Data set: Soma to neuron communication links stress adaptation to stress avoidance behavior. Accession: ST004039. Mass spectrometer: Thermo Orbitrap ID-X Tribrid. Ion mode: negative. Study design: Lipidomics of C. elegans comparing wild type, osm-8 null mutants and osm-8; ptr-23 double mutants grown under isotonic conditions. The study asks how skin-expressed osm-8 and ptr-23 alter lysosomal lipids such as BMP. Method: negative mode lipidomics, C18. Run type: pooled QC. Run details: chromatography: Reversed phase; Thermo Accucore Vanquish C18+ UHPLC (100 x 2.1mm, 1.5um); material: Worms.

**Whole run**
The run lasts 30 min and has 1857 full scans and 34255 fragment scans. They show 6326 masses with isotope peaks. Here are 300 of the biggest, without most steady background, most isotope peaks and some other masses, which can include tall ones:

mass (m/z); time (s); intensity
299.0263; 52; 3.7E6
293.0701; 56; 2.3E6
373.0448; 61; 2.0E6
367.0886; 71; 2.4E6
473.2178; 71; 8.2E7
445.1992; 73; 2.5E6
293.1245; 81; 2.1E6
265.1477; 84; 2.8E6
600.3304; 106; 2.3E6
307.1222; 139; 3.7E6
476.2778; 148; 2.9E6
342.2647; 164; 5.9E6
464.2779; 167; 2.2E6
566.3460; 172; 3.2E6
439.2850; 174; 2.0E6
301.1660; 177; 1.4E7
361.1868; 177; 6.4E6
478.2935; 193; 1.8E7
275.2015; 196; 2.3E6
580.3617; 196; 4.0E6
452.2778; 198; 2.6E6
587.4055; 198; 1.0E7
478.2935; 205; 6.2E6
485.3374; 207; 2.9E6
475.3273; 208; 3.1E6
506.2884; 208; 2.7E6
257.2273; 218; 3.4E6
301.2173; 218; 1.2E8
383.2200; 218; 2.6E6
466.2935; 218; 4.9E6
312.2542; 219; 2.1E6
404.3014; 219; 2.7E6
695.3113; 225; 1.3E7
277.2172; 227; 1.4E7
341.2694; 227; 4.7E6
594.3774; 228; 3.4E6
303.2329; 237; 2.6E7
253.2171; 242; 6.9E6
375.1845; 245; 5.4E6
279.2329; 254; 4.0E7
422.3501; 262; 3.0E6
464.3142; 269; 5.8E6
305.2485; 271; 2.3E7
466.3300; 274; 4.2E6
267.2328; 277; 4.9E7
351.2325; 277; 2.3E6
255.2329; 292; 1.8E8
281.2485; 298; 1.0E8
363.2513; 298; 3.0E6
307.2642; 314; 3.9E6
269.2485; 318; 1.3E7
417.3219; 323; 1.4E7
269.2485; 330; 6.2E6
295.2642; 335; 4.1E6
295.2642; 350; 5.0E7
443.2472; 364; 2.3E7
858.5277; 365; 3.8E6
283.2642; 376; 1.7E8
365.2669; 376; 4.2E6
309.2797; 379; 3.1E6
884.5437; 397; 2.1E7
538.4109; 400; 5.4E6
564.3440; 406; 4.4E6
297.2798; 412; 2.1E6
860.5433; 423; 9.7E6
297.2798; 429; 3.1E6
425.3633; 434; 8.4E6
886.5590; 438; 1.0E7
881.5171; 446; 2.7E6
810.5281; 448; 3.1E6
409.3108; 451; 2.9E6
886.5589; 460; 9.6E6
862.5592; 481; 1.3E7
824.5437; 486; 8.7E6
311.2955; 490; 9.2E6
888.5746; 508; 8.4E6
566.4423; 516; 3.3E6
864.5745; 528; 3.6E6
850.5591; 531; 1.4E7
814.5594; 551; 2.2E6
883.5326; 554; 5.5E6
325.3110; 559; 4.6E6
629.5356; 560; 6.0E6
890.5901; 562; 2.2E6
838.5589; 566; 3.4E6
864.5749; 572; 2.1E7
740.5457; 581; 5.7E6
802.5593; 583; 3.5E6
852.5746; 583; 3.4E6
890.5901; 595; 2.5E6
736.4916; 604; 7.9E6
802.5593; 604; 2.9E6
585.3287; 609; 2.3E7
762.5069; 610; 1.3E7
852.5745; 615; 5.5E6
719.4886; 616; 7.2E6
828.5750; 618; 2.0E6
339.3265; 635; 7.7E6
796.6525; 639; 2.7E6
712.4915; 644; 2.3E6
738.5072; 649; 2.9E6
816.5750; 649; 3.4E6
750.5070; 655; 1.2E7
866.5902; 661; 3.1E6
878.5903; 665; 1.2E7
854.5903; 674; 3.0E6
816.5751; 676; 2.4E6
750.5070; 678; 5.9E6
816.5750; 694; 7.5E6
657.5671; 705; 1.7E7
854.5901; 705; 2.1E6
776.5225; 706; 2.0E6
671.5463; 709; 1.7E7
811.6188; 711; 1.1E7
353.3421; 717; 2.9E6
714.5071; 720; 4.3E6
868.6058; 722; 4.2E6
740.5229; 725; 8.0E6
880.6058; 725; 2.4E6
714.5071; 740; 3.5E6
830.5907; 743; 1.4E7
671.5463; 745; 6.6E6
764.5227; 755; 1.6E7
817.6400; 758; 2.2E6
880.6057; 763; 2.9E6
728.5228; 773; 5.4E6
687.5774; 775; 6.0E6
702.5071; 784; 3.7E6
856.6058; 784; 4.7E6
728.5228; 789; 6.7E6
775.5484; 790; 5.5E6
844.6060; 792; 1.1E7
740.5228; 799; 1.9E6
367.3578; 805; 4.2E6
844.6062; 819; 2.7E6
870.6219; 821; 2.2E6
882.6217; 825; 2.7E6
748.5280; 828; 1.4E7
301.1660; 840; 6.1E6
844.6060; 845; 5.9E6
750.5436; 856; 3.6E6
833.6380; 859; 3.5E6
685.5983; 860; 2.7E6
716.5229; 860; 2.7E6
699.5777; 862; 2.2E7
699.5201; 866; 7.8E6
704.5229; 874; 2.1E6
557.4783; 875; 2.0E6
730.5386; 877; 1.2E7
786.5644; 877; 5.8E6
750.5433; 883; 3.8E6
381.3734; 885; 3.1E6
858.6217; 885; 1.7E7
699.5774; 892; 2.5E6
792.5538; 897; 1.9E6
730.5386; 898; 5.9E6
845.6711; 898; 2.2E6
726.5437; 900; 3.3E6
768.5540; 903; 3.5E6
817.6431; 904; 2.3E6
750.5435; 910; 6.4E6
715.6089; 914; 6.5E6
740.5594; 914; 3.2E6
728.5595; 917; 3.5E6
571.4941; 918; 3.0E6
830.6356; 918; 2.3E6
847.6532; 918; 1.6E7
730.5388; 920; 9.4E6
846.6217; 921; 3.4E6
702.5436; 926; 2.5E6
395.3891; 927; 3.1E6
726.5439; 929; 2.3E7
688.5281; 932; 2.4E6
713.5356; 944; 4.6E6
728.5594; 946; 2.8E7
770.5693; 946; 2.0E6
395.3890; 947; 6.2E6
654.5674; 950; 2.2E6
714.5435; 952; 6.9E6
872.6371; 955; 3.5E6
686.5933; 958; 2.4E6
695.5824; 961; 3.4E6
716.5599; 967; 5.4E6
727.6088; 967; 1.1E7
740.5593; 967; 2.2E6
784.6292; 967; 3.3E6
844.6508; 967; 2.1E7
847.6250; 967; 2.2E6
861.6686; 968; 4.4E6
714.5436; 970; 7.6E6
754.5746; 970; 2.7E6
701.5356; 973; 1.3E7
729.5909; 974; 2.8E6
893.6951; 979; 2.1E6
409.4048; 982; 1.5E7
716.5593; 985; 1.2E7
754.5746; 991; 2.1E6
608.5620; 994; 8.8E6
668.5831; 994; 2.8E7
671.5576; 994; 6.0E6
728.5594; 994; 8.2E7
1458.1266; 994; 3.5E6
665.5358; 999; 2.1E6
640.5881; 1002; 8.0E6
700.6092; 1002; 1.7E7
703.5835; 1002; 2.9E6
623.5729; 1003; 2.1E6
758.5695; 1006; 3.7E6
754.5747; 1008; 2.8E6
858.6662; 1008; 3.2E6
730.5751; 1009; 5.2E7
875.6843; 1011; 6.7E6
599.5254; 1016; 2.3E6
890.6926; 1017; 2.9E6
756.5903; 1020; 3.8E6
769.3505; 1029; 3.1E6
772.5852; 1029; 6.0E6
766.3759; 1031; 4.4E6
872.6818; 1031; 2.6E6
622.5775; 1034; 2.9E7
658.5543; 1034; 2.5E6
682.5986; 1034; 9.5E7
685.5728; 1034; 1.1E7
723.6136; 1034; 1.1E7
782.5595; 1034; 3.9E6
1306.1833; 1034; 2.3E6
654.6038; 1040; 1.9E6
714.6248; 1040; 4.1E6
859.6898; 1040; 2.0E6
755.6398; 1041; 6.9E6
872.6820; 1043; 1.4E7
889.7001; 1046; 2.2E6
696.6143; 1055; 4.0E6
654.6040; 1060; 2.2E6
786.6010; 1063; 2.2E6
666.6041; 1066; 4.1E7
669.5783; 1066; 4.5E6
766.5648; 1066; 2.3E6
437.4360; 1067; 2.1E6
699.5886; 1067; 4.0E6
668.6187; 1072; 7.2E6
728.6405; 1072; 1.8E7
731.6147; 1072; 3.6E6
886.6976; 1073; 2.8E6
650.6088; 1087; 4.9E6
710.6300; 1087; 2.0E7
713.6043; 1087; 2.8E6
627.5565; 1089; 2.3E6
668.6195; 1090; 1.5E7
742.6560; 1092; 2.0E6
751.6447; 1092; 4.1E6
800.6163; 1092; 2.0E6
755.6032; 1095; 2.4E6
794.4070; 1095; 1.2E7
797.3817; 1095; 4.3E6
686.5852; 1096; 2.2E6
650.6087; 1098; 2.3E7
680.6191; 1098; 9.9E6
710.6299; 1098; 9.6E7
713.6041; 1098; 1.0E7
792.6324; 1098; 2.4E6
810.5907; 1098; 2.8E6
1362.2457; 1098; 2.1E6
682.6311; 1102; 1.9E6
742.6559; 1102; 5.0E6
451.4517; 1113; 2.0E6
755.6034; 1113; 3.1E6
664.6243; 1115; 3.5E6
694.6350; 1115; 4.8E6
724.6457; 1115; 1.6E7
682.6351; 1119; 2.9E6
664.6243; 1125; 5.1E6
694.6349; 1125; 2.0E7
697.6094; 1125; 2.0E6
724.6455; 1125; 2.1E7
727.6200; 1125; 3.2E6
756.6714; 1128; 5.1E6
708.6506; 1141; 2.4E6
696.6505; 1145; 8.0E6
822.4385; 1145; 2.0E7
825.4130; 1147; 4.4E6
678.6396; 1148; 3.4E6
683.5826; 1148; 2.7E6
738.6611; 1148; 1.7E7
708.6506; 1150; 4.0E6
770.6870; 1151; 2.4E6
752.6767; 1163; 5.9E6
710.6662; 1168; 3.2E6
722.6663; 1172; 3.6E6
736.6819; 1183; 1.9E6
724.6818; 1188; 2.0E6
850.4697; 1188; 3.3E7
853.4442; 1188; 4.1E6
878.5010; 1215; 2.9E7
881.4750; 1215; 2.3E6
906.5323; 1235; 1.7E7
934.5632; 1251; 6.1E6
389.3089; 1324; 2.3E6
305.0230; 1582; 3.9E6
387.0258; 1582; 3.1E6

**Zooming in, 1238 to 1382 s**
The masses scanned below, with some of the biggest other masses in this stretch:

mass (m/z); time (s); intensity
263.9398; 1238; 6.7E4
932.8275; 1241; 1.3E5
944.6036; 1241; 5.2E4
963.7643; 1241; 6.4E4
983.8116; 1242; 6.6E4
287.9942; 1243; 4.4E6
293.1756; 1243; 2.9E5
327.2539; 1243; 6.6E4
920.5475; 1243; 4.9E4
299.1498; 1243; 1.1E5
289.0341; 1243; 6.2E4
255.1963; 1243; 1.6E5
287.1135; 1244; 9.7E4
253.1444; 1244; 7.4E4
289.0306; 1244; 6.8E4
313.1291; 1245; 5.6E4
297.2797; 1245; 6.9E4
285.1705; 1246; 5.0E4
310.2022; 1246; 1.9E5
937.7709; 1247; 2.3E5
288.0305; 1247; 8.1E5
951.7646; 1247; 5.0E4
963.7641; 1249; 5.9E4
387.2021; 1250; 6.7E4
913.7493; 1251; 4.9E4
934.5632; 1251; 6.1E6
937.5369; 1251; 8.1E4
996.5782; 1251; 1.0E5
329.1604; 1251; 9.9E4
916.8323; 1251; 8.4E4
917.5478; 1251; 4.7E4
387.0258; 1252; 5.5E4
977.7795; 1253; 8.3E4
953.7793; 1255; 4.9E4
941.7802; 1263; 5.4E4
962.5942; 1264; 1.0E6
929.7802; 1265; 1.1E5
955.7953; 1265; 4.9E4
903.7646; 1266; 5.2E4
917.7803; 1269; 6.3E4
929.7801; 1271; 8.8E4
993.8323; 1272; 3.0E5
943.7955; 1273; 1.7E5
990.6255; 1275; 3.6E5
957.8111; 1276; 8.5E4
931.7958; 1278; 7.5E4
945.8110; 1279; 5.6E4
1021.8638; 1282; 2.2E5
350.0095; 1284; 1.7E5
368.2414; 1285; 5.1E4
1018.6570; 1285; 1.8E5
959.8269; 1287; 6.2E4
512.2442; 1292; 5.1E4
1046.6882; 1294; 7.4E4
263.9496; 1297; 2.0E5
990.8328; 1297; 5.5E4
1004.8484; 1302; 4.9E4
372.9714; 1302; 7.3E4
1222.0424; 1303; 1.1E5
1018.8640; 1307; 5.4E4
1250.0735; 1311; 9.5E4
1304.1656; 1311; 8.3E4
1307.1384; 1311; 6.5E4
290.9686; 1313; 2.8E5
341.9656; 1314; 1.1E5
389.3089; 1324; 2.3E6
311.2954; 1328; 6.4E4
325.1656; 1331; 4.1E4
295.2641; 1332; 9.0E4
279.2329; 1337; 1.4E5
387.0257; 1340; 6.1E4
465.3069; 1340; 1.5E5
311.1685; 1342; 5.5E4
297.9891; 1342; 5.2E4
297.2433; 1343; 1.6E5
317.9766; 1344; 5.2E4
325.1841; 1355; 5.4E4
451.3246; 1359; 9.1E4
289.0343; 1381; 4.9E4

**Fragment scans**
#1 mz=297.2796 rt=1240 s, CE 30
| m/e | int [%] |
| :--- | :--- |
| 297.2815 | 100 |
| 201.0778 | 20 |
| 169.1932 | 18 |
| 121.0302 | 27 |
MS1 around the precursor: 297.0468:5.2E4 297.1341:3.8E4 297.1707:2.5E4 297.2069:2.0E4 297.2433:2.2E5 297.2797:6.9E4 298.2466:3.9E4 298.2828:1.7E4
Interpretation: Best ion formula, uncertain: C19H37O2-. The spectrum may be mixed.

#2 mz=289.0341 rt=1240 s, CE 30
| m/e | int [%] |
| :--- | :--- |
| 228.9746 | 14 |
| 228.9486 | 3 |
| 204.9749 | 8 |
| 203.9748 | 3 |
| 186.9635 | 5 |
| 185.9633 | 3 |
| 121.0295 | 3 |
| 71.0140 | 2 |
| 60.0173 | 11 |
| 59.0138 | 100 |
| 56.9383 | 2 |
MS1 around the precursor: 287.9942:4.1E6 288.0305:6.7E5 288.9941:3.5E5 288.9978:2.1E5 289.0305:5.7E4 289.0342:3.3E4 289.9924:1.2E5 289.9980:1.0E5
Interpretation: Ranked ion formulas (unconfirmed): C8H10N4O6P- 0.10. The spectrum may be mixed.

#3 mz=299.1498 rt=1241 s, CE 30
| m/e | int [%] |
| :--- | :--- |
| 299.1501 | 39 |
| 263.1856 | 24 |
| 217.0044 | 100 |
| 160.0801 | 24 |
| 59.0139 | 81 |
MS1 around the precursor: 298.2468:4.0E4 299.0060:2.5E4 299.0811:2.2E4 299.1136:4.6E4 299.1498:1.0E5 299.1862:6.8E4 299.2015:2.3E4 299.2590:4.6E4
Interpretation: Best ion formula, uncertain: C15H23O6-. A better scan would help confirm this. The spectrum may be mixed.

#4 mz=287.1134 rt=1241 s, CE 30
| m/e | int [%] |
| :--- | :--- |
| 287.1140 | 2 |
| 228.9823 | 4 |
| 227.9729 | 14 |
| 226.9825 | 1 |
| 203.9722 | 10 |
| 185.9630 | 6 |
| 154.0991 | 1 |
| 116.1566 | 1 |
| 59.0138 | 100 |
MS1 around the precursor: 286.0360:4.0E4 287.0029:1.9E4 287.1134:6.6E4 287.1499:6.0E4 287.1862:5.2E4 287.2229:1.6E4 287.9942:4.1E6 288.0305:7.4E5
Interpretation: Best ion formula, uncertain: C13H19O7-. (p = 0.56) The spectrum may be mixed.
Fragment ions: 59.0138: C2H3O2-; 287.1140: C13H19O7- (precursor)

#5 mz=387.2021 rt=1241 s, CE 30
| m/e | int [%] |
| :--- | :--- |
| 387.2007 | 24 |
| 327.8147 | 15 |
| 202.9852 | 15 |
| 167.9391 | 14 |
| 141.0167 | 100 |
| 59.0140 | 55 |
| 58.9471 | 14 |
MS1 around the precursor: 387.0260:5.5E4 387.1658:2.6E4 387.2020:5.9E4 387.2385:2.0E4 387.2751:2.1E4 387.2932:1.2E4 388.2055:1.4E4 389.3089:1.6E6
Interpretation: Best ion formula, uncertain: C19H31O8-. This ion alone may not settle the call. Some main peaks are unassigned, so the spectrum may be mixed. The spectrum may be mixed.

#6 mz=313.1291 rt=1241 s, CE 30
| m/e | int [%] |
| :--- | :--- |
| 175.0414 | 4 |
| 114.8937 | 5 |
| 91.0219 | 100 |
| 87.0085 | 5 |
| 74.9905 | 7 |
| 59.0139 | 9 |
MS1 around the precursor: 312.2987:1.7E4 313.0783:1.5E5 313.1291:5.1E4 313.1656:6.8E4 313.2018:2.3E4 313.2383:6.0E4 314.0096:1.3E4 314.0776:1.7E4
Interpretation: Best ion formula, uncertain: C15H21O7-. This ion alone may not settle the call. Some main peaks are unassigned, so the spectrum may be mixed. The spectrum may be mixed.

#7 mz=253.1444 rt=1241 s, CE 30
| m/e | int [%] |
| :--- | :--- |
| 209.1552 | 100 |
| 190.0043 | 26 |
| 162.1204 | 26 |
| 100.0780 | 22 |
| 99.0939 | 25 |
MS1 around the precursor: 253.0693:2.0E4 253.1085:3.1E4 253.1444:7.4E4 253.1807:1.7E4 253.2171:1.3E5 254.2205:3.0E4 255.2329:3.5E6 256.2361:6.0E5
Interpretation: C14H21O4-; most likely C14H22O4 as [M-H]-. No structure assigned. (p = 0.79) The spectrum may be mixed.
Fragment ions: 209.1552: C13H21O2- (loss of CO2)
Structure candidates for C14H22O4 [M-H]-, most likely first: 0.26 C=C1C(=O)OC(CCCCCCCC)C1C(=O)O; 0.04 4-methyl-2-octyl-5-oxo-2H-furan-3-carboxylic acid, CCCCCCCCC1OC(=O)C(C)=C1C(=O)O; 0.70 not listed

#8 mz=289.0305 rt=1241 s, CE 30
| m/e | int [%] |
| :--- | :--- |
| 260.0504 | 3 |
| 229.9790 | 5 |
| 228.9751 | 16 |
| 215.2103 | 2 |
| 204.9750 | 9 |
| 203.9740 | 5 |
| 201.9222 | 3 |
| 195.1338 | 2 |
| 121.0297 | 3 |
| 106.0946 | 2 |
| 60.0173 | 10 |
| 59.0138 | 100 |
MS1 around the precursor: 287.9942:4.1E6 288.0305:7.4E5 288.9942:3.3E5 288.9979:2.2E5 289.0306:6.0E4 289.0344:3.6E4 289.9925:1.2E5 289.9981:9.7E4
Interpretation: Ranked ion formulas (unconfirmed): C9H9N2O9- 0.39. The spectrum may be mixed.

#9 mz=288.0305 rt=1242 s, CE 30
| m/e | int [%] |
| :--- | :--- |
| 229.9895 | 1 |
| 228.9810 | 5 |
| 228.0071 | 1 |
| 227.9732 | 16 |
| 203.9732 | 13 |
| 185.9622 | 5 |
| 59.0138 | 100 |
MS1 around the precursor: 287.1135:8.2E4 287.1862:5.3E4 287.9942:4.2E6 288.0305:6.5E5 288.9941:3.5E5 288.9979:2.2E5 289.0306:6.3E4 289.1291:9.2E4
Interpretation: Ranked ion formulas (unconfirmed): C11H12Cl2N3O2- 0.11. The spectrum may be mixed.

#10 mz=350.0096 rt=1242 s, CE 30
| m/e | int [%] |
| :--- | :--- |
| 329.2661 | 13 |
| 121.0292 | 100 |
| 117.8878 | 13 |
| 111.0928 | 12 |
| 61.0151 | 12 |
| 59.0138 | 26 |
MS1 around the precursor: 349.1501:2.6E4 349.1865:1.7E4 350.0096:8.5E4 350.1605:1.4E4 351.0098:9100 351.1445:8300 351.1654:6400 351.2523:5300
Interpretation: Not annotated.

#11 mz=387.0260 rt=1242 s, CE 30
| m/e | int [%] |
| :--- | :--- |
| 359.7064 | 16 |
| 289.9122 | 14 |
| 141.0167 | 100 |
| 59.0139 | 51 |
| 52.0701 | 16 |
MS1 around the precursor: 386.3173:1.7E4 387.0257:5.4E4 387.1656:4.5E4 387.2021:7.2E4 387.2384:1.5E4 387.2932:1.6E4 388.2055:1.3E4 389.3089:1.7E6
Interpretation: Probably not a sample metabolite as such: salt cluster ion, C10H15O10Na4-. A better scan would help confirm this. (p = 0.81) The spectrum may be mixed.

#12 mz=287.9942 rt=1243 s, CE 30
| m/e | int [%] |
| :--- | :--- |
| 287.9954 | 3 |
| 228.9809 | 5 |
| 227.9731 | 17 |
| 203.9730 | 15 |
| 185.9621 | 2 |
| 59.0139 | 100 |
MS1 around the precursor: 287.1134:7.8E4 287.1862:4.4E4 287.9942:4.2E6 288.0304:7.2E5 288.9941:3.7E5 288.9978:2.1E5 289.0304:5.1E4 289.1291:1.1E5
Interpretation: Ranked ion formulas (unconfirmed): C8H8N3O5P2- 0.58. The first would be C8H9N3O5P2 as [M-H]-. Under C8H8N3O5P2-: assigned product ions: 227.9731 C6H4N3O3P2-, 203.9730 C4H4N3O3P2-, 59.0139 C2H3O2-. Precursor loses C2H4O2 to 227.9731.

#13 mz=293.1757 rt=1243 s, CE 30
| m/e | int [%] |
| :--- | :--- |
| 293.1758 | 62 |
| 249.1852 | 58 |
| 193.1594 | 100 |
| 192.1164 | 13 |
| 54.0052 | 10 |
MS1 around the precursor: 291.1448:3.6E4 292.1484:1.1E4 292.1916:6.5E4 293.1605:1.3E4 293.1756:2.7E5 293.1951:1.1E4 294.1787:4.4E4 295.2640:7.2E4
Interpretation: C17H25O4-; most likely C17H26O4 as [M-H]-. No structure assigned. (p = 0.81).
Fragment ions: 192.1164: C12H16O2-•; 193.1594: C13H21O-; 249.1852: C16H25O2- (loss of CO2); 293.1758: C17H25O4- (precursor)

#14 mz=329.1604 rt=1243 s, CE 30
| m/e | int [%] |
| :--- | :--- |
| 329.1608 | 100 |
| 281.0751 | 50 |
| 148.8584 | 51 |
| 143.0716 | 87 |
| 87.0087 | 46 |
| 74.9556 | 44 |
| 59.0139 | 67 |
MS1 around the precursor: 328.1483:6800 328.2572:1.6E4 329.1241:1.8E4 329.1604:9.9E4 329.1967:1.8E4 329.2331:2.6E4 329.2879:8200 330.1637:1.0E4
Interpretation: Best ion formula, uncertain: C16H25O7-. A better scan would help confirm this. (p = 0.84).
Fragment ions: 59.0139: C2H3O2-; 87.0087: C3H3O3-; 143.0716: C7H11O3-; 329.1608: C16H25O7- (precursor)

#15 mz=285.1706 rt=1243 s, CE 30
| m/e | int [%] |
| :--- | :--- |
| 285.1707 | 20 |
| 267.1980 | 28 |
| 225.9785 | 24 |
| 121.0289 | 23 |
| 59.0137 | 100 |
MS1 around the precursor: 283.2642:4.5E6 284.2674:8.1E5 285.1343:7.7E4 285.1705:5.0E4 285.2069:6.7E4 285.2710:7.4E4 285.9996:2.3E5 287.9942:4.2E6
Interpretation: Best ion formula, uncertain: C15H25O5-. (p = 0.62) The spectrum may be mixed.
Fragment ions: 59.0137: C2H3O2-; 121.0289: C7H5O2-; 285.1707: C15H25O5- (precursor)

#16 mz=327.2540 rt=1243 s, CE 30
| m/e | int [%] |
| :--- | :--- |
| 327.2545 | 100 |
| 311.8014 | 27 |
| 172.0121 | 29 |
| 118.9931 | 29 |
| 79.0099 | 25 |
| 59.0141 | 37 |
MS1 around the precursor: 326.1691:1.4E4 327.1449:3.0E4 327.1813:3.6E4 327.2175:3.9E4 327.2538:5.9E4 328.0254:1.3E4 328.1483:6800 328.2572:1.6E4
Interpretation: Best ion formula, uncertain: C19H35O4-. The spectrum may be mixed.

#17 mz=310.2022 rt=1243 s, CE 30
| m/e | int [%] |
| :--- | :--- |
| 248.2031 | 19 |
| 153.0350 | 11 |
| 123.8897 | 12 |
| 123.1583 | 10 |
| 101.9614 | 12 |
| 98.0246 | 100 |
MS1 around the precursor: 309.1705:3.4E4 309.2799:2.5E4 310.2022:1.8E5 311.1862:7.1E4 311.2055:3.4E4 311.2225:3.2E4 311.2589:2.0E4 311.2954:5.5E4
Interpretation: Best ion formula, uncertain: C17H28NO4-. (p = 0.79).
Fragment ions: 98.0246: C4H4NO2-

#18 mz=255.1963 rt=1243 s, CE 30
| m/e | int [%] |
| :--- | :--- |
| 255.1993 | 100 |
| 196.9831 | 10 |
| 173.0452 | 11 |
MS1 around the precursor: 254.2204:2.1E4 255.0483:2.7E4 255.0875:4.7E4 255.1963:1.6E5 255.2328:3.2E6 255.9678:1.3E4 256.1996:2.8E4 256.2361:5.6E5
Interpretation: Best ion formula, uncertain: C15H27O3-. A better scan would help confirm this. The spectrum may be mixed.

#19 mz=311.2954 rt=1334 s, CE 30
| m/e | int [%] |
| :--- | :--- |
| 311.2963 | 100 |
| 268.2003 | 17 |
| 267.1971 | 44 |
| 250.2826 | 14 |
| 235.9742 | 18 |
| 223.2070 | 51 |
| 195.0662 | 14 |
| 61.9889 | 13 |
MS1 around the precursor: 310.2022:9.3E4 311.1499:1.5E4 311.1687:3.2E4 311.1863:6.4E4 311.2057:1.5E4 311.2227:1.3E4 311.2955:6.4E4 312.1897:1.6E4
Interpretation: Ion formula C20H39O2-; adduct and structure open. The spectrum may be mixed.

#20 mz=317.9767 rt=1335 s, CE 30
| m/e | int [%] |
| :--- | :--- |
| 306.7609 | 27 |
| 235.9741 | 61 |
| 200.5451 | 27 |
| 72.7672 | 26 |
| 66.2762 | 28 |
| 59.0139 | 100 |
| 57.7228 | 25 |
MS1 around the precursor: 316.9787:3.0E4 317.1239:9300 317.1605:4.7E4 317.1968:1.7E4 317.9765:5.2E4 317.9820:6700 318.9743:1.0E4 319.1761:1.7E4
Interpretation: Probably not a sample metabolite as such: salt cluster ion, C6H11NO8PNaK-. A better scan would help confirm this. (p = 0.93)

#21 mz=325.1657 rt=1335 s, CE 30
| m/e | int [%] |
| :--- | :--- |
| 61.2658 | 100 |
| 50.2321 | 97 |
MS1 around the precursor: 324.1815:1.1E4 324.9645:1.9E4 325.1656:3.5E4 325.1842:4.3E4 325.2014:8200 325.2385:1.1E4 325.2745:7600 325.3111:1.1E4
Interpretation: Best ion formula, uncertain: C17H25O6-. A better scan would help confirm this. The spectrum may be mixed.

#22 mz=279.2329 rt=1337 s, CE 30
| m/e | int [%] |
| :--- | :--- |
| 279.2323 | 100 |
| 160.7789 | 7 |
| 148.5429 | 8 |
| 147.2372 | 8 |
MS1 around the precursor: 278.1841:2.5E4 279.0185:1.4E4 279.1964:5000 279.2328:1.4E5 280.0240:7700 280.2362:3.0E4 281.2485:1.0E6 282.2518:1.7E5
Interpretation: Ion formula C18H31O2-; adduct and structure open. A better scan would help confirm this.

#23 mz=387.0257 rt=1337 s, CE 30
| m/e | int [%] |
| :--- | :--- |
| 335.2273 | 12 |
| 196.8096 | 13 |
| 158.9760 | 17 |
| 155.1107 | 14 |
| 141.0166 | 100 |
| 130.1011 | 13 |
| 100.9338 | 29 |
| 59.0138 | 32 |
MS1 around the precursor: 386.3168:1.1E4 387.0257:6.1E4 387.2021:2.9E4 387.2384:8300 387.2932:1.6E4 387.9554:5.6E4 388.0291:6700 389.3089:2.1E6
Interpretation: Probably not a sample metabolite as such: salt cluster ion, C10H15O10Na4-. (p = 0.89) The spectrum may be mixed.

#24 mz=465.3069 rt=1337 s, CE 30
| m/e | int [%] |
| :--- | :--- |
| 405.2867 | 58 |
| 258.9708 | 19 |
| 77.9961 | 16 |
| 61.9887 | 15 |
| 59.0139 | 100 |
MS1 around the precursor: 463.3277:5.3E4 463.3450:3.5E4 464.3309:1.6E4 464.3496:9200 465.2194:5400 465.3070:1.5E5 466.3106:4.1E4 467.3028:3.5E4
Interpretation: Ranked ion formulas (unconfirmed): C23H45O9- 0.54. Under C23H45O9-: peaks explained: 405.2867 C21H41O7-, 59.0139 C2H3O2-. Precursor loses C2H4O2 to 405.2867.

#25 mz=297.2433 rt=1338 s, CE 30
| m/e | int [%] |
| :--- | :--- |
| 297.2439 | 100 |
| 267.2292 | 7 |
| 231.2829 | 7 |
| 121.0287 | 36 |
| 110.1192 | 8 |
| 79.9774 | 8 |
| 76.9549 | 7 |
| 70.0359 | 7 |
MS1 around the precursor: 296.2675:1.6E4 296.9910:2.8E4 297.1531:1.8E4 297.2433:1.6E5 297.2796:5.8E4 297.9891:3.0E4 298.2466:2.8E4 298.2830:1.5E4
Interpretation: Ion formula C18H33O3-; adduct and structure open. The spectrum may be mixed.

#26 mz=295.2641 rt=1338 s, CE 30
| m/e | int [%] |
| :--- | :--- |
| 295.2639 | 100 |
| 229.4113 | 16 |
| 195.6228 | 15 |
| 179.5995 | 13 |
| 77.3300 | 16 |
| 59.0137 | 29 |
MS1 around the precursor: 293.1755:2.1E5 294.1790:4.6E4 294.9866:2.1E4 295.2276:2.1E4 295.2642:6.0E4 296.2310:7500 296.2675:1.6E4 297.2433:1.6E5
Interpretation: Best ion formula, uncertain: C19H35O2-. A better scan would help confirm this.

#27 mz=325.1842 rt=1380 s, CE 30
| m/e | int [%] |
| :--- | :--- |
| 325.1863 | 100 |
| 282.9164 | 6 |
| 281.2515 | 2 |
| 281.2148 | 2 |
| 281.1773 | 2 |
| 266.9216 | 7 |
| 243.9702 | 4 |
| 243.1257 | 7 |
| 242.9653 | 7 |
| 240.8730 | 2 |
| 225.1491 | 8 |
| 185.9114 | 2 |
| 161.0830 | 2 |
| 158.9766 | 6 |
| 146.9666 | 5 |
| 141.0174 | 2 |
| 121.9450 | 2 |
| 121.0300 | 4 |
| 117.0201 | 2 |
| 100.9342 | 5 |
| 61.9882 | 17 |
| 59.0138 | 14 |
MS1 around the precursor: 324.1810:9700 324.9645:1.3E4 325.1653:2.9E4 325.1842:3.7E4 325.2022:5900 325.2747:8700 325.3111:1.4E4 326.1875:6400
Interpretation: Unknown. The spectrum may be mixed.

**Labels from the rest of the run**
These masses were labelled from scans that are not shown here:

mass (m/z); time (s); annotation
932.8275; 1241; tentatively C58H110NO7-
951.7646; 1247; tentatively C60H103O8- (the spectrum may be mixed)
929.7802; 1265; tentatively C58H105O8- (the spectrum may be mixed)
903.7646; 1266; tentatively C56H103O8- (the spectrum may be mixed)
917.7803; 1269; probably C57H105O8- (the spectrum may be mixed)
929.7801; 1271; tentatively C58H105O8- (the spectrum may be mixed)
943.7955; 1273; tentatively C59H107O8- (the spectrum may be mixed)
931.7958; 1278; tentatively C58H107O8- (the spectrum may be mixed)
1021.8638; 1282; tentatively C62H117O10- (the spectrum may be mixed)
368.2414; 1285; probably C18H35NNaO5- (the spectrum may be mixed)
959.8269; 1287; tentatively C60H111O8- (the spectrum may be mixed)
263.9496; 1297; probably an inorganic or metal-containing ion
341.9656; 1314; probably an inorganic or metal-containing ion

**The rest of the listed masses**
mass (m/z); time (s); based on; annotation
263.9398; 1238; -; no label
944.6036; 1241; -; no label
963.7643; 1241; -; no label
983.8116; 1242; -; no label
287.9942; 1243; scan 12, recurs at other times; no label (perhaps background, or a peak's tail)
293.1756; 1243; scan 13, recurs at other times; probably C17H26O4 [M-H]- (perhaps background, or a peak's tail)
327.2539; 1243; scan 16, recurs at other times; tentatively C19H35O4- (the spectrum may be mixed) (perhaps background, or a peak's tail)
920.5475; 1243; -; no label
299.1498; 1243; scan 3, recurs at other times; tentatively C15H23O6- (the spectrum may be mixed) (perhaps background, or a peak's tail)
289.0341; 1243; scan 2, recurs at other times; no label (perhaps background, or a peak's tail)
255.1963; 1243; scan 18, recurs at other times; tentatively C15H27O3- (the spectrum may be mixed) (perhaps background, or a peak's tail)
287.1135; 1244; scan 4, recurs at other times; tentatively C13H19O7- (the spectrum may be mixed) (perhaps background, or a peak's tail)
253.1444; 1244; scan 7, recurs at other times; probably C14H22O4 [M-H]- (the spectrum may be mixed) (perhaps background, or a peak's tail)
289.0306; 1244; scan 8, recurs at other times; no label (perhaps background, or a peak's tail)
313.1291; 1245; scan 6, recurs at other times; tentatively C15H21O7- (the spectrum may be mixed) (perhaps background, or a peak's tail)
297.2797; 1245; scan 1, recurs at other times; tentatively C19H37O2- (the spectrum may be mixed) (perhaps background, or a peak's tail)
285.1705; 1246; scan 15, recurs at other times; tentatively C15H25O5- (the spectrum may be mixed) (perhaps background, or a peak's tail)
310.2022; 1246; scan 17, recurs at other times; tentatively C17H28NO4- (perhaps background, or a peak's tail)
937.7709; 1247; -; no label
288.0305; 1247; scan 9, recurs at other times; no label (perhaps background, or a peak's tail)
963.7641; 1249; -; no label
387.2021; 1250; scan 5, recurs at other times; tentatively C19H31O8- (the spectrum may be mixed) (perhaps background, or a peak's tail)
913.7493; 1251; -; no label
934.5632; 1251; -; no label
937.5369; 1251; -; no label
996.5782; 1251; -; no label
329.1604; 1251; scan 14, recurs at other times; tentatively C16H25O7- (perhaps background, or a peak's tail)
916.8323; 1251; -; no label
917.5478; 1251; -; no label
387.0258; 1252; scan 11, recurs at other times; probably a salt cluster ion (perhaps background, or a peak's tail)
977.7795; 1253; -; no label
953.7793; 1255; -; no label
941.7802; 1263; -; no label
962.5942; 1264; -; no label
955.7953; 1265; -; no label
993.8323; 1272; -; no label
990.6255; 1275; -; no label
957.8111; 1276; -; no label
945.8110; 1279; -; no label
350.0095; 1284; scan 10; no label
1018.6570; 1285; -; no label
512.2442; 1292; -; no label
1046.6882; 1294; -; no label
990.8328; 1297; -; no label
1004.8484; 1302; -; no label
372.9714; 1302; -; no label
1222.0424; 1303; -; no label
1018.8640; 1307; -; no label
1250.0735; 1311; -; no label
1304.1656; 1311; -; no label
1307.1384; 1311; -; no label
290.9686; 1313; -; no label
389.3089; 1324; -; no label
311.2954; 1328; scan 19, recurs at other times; probably C20H39O2- (the spectrum may be mixed) (perhaps background, or a peak's tail)
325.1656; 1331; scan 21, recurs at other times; tentatively C17H25O6- (the spectrum may be mixed) (perhaps background, or a peak's tail)
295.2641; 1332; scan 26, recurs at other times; tentatively C19H35O2- (perhaps background, or a peak's tail)
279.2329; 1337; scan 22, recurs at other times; probably C18H31O2- (perhaps background, or a peak's tail)
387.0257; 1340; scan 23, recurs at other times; probably a salt cluster ion (perhaps background, or a peak's tail)
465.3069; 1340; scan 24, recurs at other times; no label (perhaps background, or a peak's tail)
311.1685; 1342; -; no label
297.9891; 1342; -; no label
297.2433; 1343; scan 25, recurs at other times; probably C18H33O3- (the spectrum may be mixed) (perhaps background, or a peak's tail)
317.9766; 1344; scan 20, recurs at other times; probably a salt cluster ion (perhaps background, or a peak's tail)
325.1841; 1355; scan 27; no label
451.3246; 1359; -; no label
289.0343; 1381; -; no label